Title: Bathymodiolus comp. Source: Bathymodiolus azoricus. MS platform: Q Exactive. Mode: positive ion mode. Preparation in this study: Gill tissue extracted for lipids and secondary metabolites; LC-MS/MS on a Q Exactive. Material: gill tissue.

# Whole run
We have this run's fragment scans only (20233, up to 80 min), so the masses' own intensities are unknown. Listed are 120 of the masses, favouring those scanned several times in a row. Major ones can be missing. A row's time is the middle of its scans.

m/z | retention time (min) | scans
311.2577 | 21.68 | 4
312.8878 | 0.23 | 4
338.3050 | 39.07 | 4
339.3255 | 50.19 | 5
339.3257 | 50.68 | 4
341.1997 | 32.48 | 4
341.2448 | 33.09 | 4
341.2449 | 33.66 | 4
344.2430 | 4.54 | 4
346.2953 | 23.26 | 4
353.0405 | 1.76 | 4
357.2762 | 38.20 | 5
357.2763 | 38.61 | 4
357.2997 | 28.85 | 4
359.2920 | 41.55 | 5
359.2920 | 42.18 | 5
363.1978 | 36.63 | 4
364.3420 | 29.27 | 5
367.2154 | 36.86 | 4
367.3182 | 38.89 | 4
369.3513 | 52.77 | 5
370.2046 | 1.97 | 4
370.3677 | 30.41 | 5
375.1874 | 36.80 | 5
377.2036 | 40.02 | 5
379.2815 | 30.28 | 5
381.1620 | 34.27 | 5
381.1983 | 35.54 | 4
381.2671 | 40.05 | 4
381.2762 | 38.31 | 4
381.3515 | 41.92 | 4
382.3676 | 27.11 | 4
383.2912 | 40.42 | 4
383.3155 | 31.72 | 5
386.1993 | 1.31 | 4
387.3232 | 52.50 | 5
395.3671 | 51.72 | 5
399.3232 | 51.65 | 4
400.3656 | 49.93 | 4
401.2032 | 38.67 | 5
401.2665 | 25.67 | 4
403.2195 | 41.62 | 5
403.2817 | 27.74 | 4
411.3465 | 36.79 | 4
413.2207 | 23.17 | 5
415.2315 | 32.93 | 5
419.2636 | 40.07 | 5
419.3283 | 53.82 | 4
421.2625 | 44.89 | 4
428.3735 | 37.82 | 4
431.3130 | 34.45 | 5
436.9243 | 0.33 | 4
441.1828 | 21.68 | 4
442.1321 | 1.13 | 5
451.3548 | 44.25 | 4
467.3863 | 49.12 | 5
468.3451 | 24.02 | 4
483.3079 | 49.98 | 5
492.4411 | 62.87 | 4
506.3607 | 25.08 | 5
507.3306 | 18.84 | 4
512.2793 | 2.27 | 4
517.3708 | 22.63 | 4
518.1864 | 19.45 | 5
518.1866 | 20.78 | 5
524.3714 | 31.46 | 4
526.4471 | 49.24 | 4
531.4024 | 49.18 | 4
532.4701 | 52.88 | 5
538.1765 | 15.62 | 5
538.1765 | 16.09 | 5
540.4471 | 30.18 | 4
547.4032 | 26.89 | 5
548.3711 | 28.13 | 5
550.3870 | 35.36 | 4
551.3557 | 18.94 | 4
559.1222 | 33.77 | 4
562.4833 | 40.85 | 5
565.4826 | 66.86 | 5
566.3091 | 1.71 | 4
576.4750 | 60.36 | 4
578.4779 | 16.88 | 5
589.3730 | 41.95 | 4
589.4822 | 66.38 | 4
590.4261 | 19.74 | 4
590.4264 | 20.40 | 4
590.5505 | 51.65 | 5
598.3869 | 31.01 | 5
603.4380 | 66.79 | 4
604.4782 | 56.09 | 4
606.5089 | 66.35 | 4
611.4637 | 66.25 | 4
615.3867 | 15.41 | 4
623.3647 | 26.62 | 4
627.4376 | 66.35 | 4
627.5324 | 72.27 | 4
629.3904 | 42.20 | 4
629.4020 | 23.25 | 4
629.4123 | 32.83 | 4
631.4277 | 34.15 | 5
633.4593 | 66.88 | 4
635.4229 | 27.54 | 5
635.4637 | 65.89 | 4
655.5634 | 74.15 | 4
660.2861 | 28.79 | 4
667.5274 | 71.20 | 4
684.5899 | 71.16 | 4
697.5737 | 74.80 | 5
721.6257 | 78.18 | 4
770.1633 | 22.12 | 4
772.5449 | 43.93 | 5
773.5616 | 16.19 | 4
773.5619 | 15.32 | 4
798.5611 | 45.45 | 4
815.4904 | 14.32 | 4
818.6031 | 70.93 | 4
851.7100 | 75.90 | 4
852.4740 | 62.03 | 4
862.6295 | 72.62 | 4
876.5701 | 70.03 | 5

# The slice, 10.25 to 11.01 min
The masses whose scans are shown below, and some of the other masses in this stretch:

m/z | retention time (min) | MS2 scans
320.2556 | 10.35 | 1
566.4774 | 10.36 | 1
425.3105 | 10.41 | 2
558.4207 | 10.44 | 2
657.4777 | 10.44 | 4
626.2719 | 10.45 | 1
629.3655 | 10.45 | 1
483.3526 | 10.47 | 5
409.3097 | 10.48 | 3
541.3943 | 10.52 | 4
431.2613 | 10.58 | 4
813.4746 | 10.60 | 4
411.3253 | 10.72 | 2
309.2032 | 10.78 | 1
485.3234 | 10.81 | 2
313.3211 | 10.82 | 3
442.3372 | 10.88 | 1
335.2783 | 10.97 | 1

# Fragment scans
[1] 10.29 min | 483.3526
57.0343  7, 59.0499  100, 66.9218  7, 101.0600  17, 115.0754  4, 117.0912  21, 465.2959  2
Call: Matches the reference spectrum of PPG (8). Formula C24H50O9, ion [M+H]+, structure CC(O)COC(C)COC(C)COC(C)COC(C)COC(C)COC(C)COC(C)CO. Isomers are not excluded. Belongs to Organic oxygen compounds / Organooxygen compounds.
Annotated peaks: 57.0343 C3H5O+; 59.0499 C3H7O+; 115.0754 C6H11O2+; 117.0912 C6H13O2+

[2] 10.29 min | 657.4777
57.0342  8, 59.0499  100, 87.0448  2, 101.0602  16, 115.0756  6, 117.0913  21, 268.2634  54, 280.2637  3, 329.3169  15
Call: [M+H]+ of C33H68O12: PPG (11), CC(O)COC(C)COC(C)COC(C)COC(C)COC(C)COC(C)COC(C)COC(C)COC(C)COC(C)CO. Confidence 0.92. Class: Organooxygen compounds.
Structure candidates for C33H68O12 [M+H]+, most likely first: PPG (11), CC(O)COC(C)COC(C)COC(C)COC(C)COC(C)COC(C)COC(C)COC(C)COC(C)COC(C)CO (0.92); not listed (0.08)
Annotated peaks: 57.0342 C3H5O+; 59.0499 C3H7O+; 101.0602 C5H9O2+; 115.0756 C6H11O2+; 117.0913 C6H13O2+

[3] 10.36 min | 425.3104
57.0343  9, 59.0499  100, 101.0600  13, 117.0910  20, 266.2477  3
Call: PPG (7), C21H44O8, [M+H]+, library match (level 2). SMILES CC(O)COC(C)COC(C)COC(C)COC(C)COC(C)COC(C)CO A positional isomer or stereoisomer could give the same spectrum. Class: Organooxygen compounds.
Annotated peaks: 57.0343 C3H5O+; 59.0499 C3H7O+; 117.0910 C6H13O2+

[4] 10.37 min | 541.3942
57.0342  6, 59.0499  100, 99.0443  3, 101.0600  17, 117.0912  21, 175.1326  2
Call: Neutral formula C27H56O10 ([M+H]+); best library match PPG (9), SMILES CC(COC(C)COC(C)COC(C)COC(C)CO)OCC(C)OCC(C)OCC(C)OCC(C)O. Compound class: Organic oxygen compounds / Organooxygen compounds.
Annotated peaks: 57.0342 C3H5O+; 59.0499 C3H7O+; 117.0912 C6H13O2+; 175.1326 C9H19O3+

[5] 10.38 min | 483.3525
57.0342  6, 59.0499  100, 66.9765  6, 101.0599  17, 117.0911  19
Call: [M+H]+ of PPG (8) (C24H50O9); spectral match. CC(O)COC(C)COC(C)COC(C)COC(C)COC(C)COC(C)COC(C)CO A positional isomer or stereoisomer could give the same spectrum. (Organic oxygen compounds / Organooxygen compounds).
Annotated peaks: 57.0342 C3H5O+; 59.0499 C3H7O+; 117.0911 C6H13O2+

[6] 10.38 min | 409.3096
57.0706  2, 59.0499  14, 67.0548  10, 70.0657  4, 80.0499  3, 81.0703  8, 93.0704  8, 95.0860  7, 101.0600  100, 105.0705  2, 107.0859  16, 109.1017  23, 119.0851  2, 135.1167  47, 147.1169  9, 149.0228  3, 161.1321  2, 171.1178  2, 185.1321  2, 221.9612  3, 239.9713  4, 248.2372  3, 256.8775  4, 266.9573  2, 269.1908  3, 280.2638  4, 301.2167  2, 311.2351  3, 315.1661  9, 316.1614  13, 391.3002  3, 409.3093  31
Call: Ion formula probably C28H41O2+. Confidence 0.68.
Annotated peaks: 59.0499 C3H7O+; 67.0548 C5H7+; 81.0703 C6H9+; 93.0704 C7H9+; 95.0860 C7H11+; 101.0600 C5H9O2+; 107.0859 C8H11+; 109.1017 C8H13+; 135.1167 C10H15+; 147.1169 C11H15+; 409.3093 C28H41O2+ (precursor)

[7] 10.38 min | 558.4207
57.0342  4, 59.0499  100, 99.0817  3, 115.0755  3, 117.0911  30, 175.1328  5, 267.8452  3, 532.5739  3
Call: PPG (9), CC(O)COC(C)COC(C)COC(C)COC(C)COC(C)COC(C)COC(C)COC(C)CO or a close isomer (C27H56O10, [M+NH4]+). Confidence 0.93. Class: Organooxygen compounds.
Structure candidates for C27H56O10 [M+NH4]+, most likely first: PPG (9), CC(O)COC(C)COC(C)COC(C)COC(C)COC(C)COC(C)COC(C)COC(C)CO (0.49); not listed (0.51)
Annotated peaks: 59.0499 C3H7O+; 117.0911 C6H13O2+; 175.1328 C9H19O3+

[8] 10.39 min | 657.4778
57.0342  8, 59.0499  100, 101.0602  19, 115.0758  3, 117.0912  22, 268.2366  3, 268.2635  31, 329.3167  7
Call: [M+H]+ of C33H68O12: PPG (11), CC(O)COC(C)COC(C)COC(C)COC(C)COC(C)COC(C)COC(C)COC(C)COC(C)COC(C)CO. Confidence 0.92. Class: Organooxygen compounds.
Structure candidates for C33H68O12 [M+H]+, most likely first: PPG (11), CC(O)COC(C)COC(C)COC(C)COC(C)COC(C)COC(C)COC(C)COC(C)COC(C)COC(C)CO (0.92); not listed (0.08)
Annotated peaks: 57.0342 C3H5O+; 59.0499 C3H7O+; 101.0602 C5H9O2+; 117.0912 C6H13O2+

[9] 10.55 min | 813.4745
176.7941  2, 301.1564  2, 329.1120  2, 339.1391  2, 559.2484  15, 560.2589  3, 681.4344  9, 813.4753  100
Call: Ion formula probably C44H70NaO12+.

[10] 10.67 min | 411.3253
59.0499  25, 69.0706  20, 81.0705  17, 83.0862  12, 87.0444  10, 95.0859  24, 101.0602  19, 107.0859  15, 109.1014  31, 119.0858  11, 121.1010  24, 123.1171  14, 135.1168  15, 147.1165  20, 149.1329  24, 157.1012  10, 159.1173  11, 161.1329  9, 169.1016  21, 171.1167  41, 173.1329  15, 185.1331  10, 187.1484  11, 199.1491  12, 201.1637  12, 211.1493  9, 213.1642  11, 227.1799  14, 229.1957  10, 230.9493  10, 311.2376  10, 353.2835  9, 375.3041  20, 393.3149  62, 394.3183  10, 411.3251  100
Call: Ion formula C28H43O2+; adduct and structure open. Confidence 1.00. Class: Steroids and steroid derivatives.
Annotated peaks: 59.0499 C3H7O+; 69.0706 C5H9+; 81.0705 C6H9+; 83.0862 C6H11+; 87.0444 C4H7O2+; 95.0859 C7H11+; 101.0602 C5H9O2+; 107.0859 C8H11+; 109.1014 C8H13+; 119.0858 C9H11+; 121.1010 C9H13+; 123.1171 C9H15+; 135.1168 C10H15+; 147.1165 C11H15+; 149.1329 C11H17+; 157.1012 C12H13+; 159.1173 C12H15+; 161.1329 C12H17+; 169.1016 C13H13+; 171.1167 C13H15+; 173.1329 C13H17+; 185.1331 C14H17+; 187.1484 C14H19+; 199.1491 C15H19+; 201.1637 C15H21+; 211.1493 C16H19+; 213.1642 C16H21+; 227.1799 C17H23+; 229.1957 C17H25+; 311.2376 C22H31O+; 393.3149 C28H41O+; 411.3251 C28H43O2+ (precursor)

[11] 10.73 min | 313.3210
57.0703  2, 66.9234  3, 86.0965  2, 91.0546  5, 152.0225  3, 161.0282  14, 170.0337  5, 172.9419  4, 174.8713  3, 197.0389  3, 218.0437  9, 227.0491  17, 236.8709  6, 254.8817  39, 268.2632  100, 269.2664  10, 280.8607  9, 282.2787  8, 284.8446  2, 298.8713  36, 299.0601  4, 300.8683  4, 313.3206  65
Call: Ion formula probably C19H41N2O+.

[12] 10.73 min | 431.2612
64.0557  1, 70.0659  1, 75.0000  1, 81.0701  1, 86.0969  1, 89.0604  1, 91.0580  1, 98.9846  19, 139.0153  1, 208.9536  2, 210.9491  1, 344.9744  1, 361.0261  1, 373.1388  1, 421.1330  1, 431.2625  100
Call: Ion formula C20H40NaO8+; adduct and structure open. Another ion of the same compound would help confirm this. Confidence 0.91.
Annotated peaks: 89.0604 C4H9O2+; 431.2625 C20H40NaO8+ (precursor)

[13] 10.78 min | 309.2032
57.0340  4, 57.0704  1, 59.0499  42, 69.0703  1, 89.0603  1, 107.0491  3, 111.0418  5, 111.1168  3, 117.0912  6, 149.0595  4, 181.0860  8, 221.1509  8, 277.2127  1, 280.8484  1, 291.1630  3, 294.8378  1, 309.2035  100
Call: [M+Na]+ of C16H30O4; best candidate, uncertain: 2,2,4-Trimethyl-1,3-pentadienol diisobutyrate, CC(C)C(=O)OCC(C)(C)C(OC(=O)C(C)C)C(C)C. Confidence 0.52.
Structure candidates for C16H30O4 [M+Na]+, most likely first: 2,2,4-Trimethyl-1,3-pentadienol diisobutyrate, CC(C)C(=O)OCC(C)(C)C(OC(=O)C(C)C)C(C)C (0.52); not listed (0.48)
Annotated peaks: 57.0340 C3H5O+; 59.0499 C3H7O+; 107.0491 C7H7O+; 111.0418 C4H8NaO2+; 111.1168 C8H15+; 117.0912 C6H13O2+; 221.1509 C12H22NaO2+; 309.2035 C16H30NaO4+ (precursor)

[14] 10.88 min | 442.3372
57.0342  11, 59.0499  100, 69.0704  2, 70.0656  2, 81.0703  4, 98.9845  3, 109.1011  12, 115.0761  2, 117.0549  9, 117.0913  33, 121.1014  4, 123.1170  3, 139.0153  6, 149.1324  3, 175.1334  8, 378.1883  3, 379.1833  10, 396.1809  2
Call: Likely PPG (7), CC(O)COC(C)COC(C)COC(C)COC(C)COC(C)COC(C)CO or a close isomer (C21H44O8, [M+NH4]+). Confidence 0.89. Class: Organooxygen compounds.
Structure candidates for C21H44O8 [M+NH4]+, most likely first: PPG (7), CC(O)COC(C)COC(C)COC(C)COC(C)COC(C)COC(C)CO (0.33); CC(O)COCC(C)OCC(C)OCC(C)OCC(C)OCC(C)OCC(C)O (0.06); not listed (0.61)
Annotated peaks: 57.0342 C3H5O+; 59.0499 C3H7O+; 109.1011 C8H13+; 117.0549 C5H9O3+; 117.0913 C6H13O2+; 175.1334 C9H19O3+

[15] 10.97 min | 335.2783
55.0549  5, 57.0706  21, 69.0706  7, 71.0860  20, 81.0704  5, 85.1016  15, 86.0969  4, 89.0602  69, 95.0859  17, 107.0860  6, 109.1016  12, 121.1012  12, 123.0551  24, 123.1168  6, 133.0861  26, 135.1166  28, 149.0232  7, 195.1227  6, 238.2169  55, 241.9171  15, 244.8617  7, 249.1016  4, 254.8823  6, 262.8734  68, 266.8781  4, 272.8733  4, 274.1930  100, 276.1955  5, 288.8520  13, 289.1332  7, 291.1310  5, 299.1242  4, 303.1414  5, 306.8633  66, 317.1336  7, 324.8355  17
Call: Ion formula probably C18H39O5+. Much of the strong signal is not assigned to this ion.

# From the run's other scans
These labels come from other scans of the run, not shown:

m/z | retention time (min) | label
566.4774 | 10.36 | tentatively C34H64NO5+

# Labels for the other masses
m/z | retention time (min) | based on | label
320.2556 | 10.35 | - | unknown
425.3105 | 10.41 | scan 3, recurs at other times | putatively PPG (7), C21H44O8 [M+H]+, usually a lab contaminant (perhaps background, or a peak's tail)
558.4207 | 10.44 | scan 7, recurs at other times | PPG (9) or an isomer, C27H56O10 [M+NH4]+, usually a lab contaminant (perhaps background, or a peak's tail)
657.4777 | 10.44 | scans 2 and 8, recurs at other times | PPG (11), C33H68O12 [M+H]+, usually a lab contaminant (perhaps background, or a peak's tail)
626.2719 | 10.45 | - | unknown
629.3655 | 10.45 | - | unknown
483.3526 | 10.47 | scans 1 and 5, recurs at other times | putatively PPG (8), C24H50O9 [M+H]+, usually a lab contaminant (perhaps background, or a peak's tail)
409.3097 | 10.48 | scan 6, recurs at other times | tentatively C28H41O2+ (perhaps background, or a peak's tail)
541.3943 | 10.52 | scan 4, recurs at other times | putatively PPG (9), C27H56O10 [M+H]+, usually a lab contaminant (perhaps background, or a peak's tail)
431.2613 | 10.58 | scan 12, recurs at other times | probably C20H40NaO8+ (perhaps background, or a peak's tail)
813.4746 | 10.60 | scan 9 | tentatively C44H70NaO12+
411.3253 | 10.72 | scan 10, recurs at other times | C28H43O2+ (perhaps background, or a peak's tail)
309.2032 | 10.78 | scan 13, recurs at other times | tentatively 2,2,4-Trimethyl-1,3-pentadienol diisobutyrate, C16H30O4 [M+Na]+, usually a lab contaminant (perhaps background, or a peak's tail)
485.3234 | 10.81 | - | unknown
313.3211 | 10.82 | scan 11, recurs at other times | tentatively C19H41N2O+ (perhaps background, or a peak's tail)
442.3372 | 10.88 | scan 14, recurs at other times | likely PPG (7) or an isomer, C21H44O8 [M+NH4]+, usually a lab contaminant (perhaps background, or a peak's tail)
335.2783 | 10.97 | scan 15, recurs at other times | tentatively C18H39O5+ (the spectrum may be mixed) (perhaps background, or a peak's tail)